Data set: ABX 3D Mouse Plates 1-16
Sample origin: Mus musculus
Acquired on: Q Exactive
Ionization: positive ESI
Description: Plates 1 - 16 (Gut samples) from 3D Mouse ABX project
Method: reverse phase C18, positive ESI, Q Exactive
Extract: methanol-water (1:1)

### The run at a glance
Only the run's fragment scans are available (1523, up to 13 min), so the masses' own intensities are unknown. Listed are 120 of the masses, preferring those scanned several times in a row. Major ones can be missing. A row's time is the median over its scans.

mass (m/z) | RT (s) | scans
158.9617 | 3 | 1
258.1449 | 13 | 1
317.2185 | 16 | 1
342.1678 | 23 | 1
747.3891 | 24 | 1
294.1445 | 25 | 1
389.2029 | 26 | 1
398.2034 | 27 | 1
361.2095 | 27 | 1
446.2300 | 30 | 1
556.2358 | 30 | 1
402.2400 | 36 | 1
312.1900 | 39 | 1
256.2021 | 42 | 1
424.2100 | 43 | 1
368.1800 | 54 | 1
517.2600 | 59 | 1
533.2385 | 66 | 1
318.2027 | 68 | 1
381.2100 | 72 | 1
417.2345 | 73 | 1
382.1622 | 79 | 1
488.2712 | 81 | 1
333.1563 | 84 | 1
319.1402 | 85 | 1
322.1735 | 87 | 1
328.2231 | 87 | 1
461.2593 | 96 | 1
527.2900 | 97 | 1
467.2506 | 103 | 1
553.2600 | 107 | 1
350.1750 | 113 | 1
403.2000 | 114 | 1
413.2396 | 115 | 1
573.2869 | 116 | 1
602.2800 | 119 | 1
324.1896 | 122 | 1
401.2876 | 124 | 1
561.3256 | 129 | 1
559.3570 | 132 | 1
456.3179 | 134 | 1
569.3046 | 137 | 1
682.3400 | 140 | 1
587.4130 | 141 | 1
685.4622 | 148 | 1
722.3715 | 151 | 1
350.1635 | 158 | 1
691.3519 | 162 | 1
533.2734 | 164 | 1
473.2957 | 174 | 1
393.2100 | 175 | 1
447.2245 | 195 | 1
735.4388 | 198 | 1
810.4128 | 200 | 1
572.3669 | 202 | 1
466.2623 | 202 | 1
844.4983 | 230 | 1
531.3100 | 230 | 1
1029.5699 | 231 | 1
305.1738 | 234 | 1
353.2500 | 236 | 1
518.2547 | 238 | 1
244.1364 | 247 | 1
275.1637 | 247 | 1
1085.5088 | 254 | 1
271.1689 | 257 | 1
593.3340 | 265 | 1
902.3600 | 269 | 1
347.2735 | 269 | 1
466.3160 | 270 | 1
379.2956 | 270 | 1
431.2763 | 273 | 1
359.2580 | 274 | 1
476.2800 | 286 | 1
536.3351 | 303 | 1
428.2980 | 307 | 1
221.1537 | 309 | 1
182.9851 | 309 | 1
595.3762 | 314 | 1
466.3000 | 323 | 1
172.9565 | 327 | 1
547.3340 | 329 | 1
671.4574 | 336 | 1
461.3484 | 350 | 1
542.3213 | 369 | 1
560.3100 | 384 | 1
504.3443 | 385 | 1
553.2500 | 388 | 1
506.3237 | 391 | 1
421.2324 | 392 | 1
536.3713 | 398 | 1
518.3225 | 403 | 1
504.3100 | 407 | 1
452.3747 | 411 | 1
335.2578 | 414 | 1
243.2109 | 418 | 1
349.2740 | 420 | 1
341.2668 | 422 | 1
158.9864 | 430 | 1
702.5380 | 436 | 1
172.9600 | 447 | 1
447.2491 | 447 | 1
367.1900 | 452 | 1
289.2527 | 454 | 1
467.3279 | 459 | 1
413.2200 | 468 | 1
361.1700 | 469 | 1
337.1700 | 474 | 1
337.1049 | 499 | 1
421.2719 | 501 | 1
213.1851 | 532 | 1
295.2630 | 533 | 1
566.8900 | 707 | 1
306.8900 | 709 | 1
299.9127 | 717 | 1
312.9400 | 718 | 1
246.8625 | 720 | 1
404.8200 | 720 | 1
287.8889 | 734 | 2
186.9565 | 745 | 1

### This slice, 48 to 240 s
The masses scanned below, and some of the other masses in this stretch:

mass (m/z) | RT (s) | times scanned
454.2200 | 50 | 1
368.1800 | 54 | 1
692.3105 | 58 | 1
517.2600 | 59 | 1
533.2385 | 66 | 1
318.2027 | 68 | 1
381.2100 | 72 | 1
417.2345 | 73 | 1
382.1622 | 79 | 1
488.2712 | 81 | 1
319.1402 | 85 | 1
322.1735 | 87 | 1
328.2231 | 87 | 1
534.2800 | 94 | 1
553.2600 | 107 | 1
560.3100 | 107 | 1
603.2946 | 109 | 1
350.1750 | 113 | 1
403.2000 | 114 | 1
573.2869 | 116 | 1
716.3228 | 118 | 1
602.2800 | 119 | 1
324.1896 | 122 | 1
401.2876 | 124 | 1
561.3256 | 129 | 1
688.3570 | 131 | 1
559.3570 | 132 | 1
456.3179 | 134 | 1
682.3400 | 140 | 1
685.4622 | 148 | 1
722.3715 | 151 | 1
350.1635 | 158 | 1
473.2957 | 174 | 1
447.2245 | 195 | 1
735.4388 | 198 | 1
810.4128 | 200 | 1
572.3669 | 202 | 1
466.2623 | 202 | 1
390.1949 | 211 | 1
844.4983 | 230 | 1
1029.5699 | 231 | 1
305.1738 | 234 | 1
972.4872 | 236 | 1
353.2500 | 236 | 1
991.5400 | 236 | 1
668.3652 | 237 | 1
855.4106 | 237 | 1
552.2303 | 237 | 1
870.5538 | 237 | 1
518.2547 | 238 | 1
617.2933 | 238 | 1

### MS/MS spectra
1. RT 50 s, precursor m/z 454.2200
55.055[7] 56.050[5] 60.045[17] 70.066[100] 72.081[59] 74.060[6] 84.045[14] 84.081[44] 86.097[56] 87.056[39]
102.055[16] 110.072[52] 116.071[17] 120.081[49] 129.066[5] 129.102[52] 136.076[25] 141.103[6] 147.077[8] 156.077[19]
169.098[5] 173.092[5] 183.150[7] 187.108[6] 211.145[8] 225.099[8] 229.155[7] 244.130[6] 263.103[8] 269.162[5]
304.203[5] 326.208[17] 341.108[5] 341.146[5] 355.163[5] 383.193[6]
Low-mass fragments fit 147.077 C5H11N2O3+, 141.103 C7H13N2O+, 129.066 C5H9N2O2+, 120.081 C8H10N+, 116.071 C5H10NO2+, 110.072 C5H8N3+, 102.055 C4H8NO2+, 87.056 C3H7N2O+, 86.097 C5H12N+, 84.081 C5H10N+, 84.045 C4H6NO+, 74.060 C3H8NO+, 72.081 C4H10N+, 70.066 C4H8N+, 60.045 C2H6NO+, 55.055 C4H7+. No confident formula. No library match.

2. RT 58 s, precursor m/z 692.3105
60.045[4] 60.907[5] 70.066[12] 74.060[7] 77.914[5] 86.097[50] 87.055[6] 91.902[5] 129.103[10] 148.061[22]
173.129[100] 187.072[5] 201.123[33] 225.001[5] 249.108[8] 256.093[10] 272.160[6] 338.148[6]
The ion is C27H46N7O14+. (p = 0.96).
Peak assignments:
  70.066 C4H8N+
  74.060 C3H8NO+
  86.097 C5H12N+
  87.055 C3H7N2O+
  148.061 C5H10NO4+
  173.129 C8H17N2O2+
  201.123 C9H17N2O3+
  249.108 C9H17N2O6+
  256.093 C10H14N3O5+
  272.160 C12H22N3O4+

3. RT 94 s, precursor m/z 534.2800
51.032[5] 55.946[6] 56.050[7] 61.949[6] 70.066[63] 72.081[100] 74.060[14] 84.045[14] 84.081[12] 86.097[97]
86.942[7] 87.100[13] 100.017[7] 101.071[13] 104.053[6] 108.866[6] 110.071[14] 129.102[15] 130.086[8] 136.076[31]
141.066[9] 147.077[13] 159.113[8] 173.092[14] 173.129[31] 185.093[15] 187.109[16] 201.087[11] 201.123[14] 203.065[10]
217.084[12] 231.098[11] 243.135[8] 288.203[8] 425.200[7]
C22H40N5O10+; most likely C22H39N5O10 as [M+H]+. No structure assigned. (p = 0.79).
Peak assignments:
  56.050 C3H6N+
  70.066 C4H8N+
  72.081 C4H10N+
  74.060 C3H8NO+
  84.045 C4H6NO+
  84.081 C5H10N+
  86.097 C5H12N+
  101.071 C4H9N2O+
  110.071 C5H8N3+
  130.086 C6H12NO2+
  136.076 C8H10NO+
  141.066 C6H9N2O2+
  147.077 C5H11N2O3+
  159.113 C7H15N2O2+
  173.092 C7H13N2O3+
  173.129 C8H17N2O2+
  185.093 C8H13N2O3+
  187.109 C8H15N2O3+
  201.087 C8H13N2O4+
  201.123 C9H17N2O3+
  203.065 C5H9N5O4+•
  231.098 C9H15N2O5+
  243.135 C11H19N2O4+
  288.203 C12H26N5O3+

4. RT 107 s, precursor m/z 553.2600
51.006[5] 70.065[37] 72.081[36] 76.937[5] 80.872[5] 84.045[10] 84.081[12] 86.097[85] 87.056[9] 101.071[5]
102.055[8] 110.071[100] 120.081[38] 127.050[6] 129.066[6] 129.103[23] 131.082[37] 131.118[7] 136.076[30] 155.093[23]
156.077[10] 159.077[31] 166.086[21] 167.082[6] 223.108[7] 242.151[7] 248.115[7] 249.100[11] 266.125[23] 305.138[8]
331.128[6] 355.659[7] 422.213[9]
Low-mass fragments fit 167.082 C8H11N2O2+, 159.077 C6H11N2O3+, 156.077 C6H10N3O2+, 155.093 C6H11N4O+, 136.076 C8H10NO+, 131.118 C6H15N2O+, 131.082 C5H11N2O2+, 129.066 C5H9N2O2+, 127.050 C5H7N2O2+, 120.081 C8H10N+, 110.071 C5H8N3+, 102.055 C4H8NO2+, 101.071 C4H9N2O+, 87.056 C3H7N2O+, 86.097 C5H12N+, 84.081 C5H10N+, 84.045 C4H6NO+, 72.081 C4H10N+, 70.065 C4H8N+. No confident formula. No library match.

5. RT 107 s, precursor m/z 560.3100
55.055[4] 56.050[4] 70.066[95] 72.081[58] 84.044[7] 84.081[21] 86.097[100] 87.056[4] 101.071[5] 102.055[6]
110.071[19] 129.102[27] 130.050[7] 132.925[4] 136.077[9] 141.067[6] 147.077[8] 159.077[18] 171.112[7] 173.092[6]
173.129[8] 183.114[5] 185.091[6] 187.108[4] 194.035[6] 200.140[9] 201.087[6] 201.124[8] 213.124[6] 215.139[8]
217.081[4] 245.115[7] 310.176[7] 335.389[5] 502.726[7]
Tentative composition C25H46N5O7S+. The call may need more than this one scan. (p = 0.65).
Peak assignments:
  56.050 C3H6N+
  70.066 C4H8N+
  72.081 C4H10N+
  84.044 C4H6NO+
  84.081 C5H10N+
  86.097 C5H12N+
  87.056 C3H7N2O+
  101.071 C4H9N2O+
  102.055 C4H8NO2+
  110.071 C5H8N3+
  130.050 C5H8NO3+
  136.077 C8H10NO+
  141.067 C6H9N2O2+
  147.077 C5H11N2O3+
  159.077 C6H11N2O3+
  173.092 C7H13N2O3+
  173.129 C8H17N2O2+
  183.114 C9H15N2O2+
  187.108 C8H15N2O3+
  200.140 C9H18N3O2+
  201.087 C8H13N2O4+
  201.124 C9H17N2O3+
  213.124 C10H17N2O3+
  215.139 C10H19N2O3+
  217.081 C8H13N2O5+
  245.115 C10H17N2O5+
  310.176 C15H24N3O4+

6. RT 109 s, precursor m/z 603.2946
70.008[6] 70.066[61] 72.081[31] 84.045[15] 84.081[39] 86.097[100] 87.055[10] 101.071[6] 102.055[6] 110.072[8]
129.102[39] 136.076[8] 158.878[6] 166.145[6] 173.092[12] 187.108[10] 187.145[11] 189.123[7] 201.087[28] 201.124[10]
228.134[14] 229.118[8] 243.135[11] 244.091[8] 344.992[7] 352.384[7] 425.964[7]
Low-mass fragments fit 173.092 C7H13N2O3+, 136.076 C8H10NO+, 102.055 C4H8NO2+, 101.071 C4H9N2O+, 87.055 C3H7N2O+, 86.097 C5H12N+, 84.081 C5H10N+, 84.045 C4H6NO+, 72.081 C4H10N+, 70.066 C4H8N+. Ranked ion formulas (unconfirmed): C20H43N8O13+ 0.09. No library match.

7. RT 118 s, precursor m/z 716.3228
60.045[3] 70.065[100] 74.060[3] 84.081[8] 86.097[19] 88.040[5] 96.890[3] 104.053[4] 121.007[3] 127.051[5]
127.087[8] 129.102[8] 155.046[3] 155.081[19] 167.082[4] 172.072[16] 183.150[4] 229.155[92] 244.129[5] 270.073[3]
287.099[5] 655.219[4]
Low-mass fragments fit 172.072 C6H10N3O3+, 127.087 C6H11N2O+, 88.040 C3H6NO2+, 86.097 C5H12N+, 84.081 C5H10N+, 70.065 C4H8N+. No confident formula. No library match.

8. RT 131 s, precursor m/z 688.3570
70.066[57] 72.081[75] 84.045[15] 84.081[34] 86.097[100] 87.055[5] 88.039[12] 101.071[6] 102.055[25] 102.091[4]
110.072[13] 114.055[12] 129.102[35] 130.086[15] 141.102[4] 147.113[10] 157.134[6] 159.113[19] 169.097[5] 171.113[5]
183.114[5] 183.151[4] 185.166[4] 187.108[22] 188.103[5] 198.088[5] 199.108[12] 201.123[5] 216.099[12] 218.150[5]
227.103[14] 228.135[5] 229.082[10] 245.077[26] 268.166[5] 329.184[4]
Low-mass fragments fit 159.113 C7H15N2O2+, 157.134 C8H17N2O+, 147.113 C6H15N2O2+, 130.086 C6H12NO2+, 114.055 C5H8NO2+, 110.072 C5H8N3+, 102.055 C4H8NO2+, 101.071 C4H9N2O+, 88.039 C3H6NO2+, 86.097 C5H12N+, 84.081 C5H10N+, 84.045 C4H6NO+, 72.081 C4H10N+, 70.066 C4H8N+. No confident formula. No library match.

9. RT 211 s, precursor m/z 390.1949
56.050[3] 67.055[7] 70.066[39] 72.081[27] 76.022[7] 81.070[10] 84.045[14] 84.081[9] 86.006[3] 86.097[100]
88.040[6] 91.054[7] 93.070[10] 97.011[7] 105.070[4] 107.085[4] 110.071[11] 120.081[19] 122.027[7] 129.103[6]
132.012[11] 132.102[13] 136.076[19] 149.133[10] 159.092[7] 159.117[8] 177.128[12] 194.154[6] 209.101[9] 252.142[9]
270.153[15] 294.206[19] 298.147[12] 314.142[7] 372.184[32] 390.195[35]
Tentative composition C18H32NO6S+. (p = 0.66).
Peak assignments:
  67.055 C5H7+
  70.066 C4H8N+
  72.081 C4H10N+
  76.022 C2H6NS+
  81.070 C6H9+
  84.045 C4H6NO+
  84.081 C5H10N+
  86.097 C5H12N+
  88.040 C3H6NO2+
  91.054 C7H7+
  93.070 C7H9+
  97.011 C5H5S+
  120.081 C8H10N+
  122.027 C3H8NO2S+
  132.012 C4H6NO2S+
  132.102 C6H14NO2+
  136.076 C8H10NO+
  149.133 C11H17+
  159.117 C12H15+
  177.128 C12H17O+
  194.154 C12H20NO+
  209.101 C12H17OS+
  252.142 C14H22NOS+
  270.153 C14H24NO2S+
  294.206 C17H28NO3+ loss of CH4O3S
  298.147 C15H24NO3S+ loss of C3H8O3
  314.142 C15H24NO4S+ loss of C3H8O2
  372.184 C18H30NO5S+ loss of H2O
  390.195 C18H32NO6S+ precursor

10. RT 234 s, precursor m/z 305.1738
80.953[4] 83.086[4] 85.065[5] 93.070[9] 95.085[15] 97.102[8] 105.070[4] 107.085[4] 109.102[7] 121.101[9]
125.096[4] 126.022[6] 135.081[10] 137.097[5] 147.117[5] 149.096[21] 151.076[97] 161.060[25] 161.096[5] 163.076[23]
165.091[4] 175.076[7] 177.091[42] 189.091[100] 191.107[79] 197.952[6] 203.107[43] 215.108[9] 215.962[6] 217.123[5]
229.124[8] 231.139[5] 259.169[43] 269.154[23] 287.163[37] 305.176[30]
The ion is C18H25O4+. (p = 1.00).
Peak assignments:
  83.086 C6H11+
  85.065 C5H9O+
  93.070 C7H9+
  95.085 C7H11+
  97.102 C7H13+
  105.070 C8H9+
  107.085 C8H11+
  109.102 C8H13+
  121.101 C9H13+
  125.096 C8H13O+
  135.081 C9H11O+
  137.097 C9H13O+
  147.117 C11H15+
  149.096 C10H13O+
  151.076 C9H11O2+
  161.060 C10H9O2+
  161.096 C11H13O+
  163.076 C10H11O2+
  165.091 C10H13O2+
  175.076 C11H11O2+
  177.091 C11H13O2+
  189.091 C12H13O2+
  191.107 C12H15O2+
  203.107 C13H15O2+
  217.123 C14H17O2+ loss of C4H8O2
  229.124 C15H17O2+ loss of C3H8O2
  231.139 C15H19O2+ loss of C3H6O2
  259.169 C17H23O2+ loss of CH2O2
  269.154 C18H21O2+ loss of 2 H2O
  305.176 C18H25O4+ precursor

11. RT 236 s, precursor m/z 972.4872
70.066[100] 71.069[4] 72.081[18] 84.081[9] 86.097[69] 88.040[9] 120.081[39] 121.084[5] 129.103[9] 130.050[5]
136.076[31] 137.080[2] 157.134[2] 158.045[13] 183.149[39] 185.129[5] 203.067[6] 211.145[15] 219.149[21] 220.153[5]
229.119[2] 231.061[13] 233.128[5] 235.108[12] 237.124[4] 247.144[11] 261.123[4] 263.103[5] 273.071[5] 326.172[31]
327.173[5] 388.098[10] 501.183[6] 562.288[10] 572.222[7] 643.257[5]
Tentative composition C50H67N8O12+. The selected precursor is its M+1 isotope peak. (p = 0.71)

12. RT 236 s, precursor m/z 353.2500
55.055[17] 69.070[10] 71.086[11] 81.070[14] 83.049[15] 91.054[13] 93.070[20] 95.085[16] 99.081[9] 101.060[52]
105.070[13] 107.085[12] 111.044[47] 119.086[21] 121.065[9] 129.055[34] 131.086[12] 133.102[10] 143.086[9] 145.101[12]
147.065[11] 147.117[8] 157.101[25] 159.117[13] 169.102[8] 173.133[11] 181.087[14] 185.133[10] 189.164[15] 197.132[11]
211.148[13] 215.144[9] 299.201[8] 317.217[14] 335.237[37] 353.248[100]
Tentative composition C24H33O2+. (p = 0.66).
Peak assignments:
  55.055 C4H7+
  69.070 C5H9+
  71.086 C5H11+
  81.070 C6H9+
  83.049 C5H7O+
  91.054 C7H7+
  93.070 C7H9+
  95.085 C7H11+
  99.081 C6H11O+
  101.060 C5H9O2+
  105.070 C8H9+
  107.085 C8H11+
  111.044 C6H7O2+
  119.086 C9H11+
  121.065 C8H9O+
  131.086 C10H11+
  133.102 C10H13+
  143.086 C11H11+
  145.101 C11H13+
  147.117 C11H15+
  157.101 C12H13+
  159.117 C12H15+
  169.102 C13H13+
  173.133 C13H17+
  185.133 C14H17+
  189.164 C14H21+
  197.132 C15H17+
  211.148 C16H19+
  215.144 C15H19O+
  299.201 C20H27O2+ loss of C4H6
  335.237 C24H31O+ loss of H2O
  353.248 C24H33O2+ precursor

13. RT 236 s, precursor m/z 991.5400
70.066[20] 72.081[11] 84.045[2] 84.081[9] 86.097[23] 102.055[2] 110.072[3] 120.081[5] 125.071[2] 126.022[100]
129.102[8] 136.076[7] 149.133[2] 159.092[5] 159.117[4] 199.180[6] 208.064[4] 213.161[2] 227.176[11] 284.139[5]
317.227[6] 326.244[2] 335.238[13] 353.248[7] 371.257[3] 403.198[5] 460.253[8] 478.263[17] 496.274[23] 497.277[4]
Tentative composition C52H83N2O12S2+. A better scan would help confirm this. (p = 0.69).
Peak assignments:
  70.066 C4H8N+
  72.081 C4H10N+
  84.081 C5H10N+
  86.097 C5H12N+
  120.081 C8H10N+
  126.022 C2H8NO3S+
  136.076 C8H10NO+
  159.092 C10H11N2+
  159.117 C12H15+
  199.180 C11H23N2O+
  208.064 C7H14NO4S+
  227.176 C12H23N2O2+

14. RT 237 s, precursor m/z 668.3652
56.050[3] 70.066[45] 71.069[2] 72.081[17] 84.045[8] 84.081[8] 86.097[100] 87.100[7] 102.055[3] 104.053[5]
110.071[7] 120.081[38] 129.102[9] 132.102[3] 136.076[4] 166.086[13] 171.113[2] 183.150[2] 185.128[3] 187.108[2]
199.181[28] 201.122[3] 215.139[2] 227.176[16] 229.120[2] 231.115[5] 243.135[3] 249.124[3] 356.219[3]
Low-mass fragments fit 120.081 C8H10N+, 110.071 C5H8N3+, 86.097 C5H12N+, 84.081 C5H10N+, 84.045 C4H6NO+, 72.081 C4H10N+, 70.066 C4H8N+. No confident formula. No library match.

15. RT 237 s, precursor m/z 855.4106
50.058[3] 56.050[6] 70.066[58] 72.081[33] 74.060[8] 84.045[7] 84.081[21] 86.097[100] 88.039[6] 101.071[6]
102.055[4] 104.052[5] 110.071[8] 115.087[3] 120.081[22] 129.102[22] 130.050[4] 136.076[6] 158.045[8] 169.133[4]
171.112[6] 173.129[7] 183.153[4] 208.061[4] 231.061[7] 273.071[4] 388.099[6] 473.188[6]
Low-mass fragments fit 173.129 C8H17N2O2+, 136.076 C8H10NO+, 120.081 C8H10N+, 110.071 C5H8N3+, 101.071 C4H9N2O+, 88.039 C3H6NO2+, 86.097 C5H12N+, 84.081 C5H10N+, 84.045 C4H6NO+, 74.060 C3H8NO+, 72.081 C4H10N+, 70.066 C4H8N+, 56.050 C3H6N+. No confident formula. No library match.

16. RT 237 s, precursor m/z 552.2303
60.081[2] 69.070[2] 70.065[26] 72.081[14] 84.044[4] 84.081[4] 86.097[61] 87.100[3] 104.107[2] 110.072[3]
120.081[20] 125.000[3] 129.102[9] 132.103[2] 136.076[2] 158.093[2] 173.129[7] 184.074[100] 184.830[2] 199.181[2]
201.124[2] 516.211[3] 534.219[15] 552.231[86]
Mass differences fit H2O to 534.219. Low-mass fragments fit 173.129 C8H17N2O2+, 120.081 C8H10N+, 86.097 C5H12N+, 72.081 C4H10N+, 70.065 C4H8N+. Ranked ion formulas (unconfirmed): C24H34N5O10+ 0.25. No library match.

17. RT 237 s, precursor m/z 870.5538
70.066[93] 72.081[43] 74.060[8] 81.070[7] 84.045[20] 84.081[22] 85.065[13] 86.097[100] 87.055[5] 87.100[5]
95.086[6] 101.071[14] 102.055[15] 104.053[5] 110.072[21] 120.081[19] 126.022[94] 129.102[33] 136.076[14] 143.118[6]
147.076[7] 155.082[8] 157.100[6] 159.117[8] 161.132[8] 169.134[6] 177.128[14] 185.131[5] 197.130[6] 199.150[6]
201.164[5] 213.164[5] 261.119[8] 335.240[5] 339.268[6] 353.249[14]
Low-mass fragments fit 161.132 C12H17+, 159.117 C12H15+, 155.082 C7H11N2O2+, 147.076 C5H11N2O3+, 136.076 C8H10NO+, 120.081 C8H10N+, 110.072 C5H8N3+, 102.055 C4H8NO2+, 101.071 C4H9N2O+, 95.086 C7H11+, 87.055 C3H7N2O+, 86.097 C5H12N+, 85.065 C5H9O+, 84.081 C5H10N+, 84.045 C4H6NO+, 81.070 C6H9+, 74.060 C3H8NO+, 72.081 C4H10N+, 70.066 C4H8N+. No confident formula. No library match.

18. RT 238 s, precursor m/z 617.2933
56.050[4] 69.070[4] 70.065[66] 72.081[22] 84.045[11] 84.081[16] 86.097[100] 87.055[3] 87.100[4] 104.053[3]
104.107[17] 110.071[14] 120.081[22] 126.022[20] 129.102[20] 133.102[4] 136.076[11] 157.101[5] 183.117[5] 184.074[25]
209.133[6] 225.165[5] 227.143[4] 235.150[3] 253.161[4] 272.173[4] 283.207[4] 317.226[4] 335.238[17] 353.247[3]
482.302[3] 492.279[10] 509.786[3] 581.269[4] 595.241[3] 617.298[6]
Low-mass fragments fit 136.076 C8H10NO+, 120.081 C8H10N+, 110.071 C5H8N3+, 104.107 C5H14NO+, 86.097 C5H12N+, 84.081 C5H10N+, 84.045 C4H6NO+, 72.081 C4H10N+, 70.065 C4H8N+. Ranked ion formulas (unconfirmed): C28H45N2O13+ 0.10. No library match.

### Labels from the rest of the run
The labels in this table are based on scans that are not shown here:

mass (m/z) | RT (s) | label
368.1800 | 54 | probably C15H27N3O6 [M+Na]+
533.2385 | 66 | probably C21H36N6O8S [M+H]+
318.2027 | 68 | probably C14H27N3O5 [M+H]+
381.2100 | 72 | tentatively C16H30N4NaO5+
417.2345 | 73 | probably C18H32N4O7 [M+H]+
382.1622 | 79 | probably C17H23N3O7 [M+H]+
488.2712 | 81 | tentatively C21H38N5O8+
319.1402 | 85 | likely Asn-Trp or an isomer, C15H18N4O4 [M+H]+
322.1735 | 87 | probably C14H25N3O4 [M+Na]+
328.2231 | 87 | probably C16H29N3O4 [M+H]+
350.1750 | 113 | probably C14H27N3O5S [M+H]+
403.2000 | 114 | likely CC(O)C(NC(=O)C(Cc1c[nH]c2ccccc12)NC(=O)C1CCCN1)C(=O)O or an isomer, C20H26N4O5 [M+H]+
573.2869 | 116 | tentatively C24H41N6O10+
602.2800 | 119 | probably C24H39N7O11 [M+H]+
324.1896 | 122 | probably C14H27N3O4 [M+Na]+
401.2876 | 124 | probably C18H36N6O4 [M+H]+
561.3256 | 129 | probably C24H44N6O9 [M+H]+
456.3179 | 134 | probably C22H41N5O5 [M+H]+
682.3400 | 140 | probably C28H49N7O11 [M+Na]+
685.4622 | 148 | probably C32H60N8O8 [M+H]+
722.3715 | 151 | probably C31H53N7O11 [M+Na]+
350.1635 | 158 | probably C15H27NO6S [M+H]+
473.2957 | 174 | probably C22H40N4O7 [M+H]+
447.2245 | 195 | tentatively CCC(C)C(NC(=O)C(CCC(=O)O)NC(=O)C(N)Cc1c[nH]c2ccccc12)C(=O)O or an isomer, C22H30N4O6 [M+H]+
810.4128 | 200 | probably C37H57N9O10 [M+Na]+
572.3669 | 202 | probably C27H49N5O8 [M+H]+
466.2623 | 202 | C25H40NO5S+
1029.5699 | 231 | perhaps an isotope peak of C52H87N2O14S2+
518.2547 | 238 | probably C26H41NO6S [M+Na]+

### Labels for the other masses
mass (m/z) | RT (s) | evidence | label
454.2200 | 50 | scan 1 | unknown
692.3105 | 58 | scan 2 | C27H46N7O14+
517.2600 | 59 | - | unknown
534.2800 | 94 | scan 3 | probably C22H39N5O10 [M+H]+
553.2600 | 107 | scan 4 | unknown
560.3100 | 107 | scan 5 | tentatively C25H46N5O7S+
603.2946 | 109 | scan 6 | unknown
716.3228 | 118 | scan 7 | unknown
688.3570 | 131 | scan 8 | unknown
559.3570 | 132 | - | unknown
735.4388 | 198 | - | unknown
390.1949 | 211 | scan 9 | tentatively C18H32NO6S+
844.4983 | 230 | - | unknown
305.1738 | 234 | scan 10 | C18H25O4+
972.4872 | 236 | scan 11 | perhaps an isotope peak of C50H67N8O12+
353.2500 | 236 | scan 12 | tentatively C24H33O2+
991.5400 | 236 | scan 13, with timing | probably [2M+H]+ of the molecule that gives 518.2547 (C26H41NO6S)
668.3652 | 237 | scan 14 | unknown
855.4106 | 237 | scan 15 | unknown
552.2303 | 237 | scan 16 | unknown
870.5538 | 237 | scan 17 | unknown
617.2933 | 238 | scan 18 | unknown

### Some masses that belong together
- At 238 s, 2 masses probably come from one molecule, C26H41NO6S: 518.2547 [M+Na]+ and 991.5400 [2M+H]+.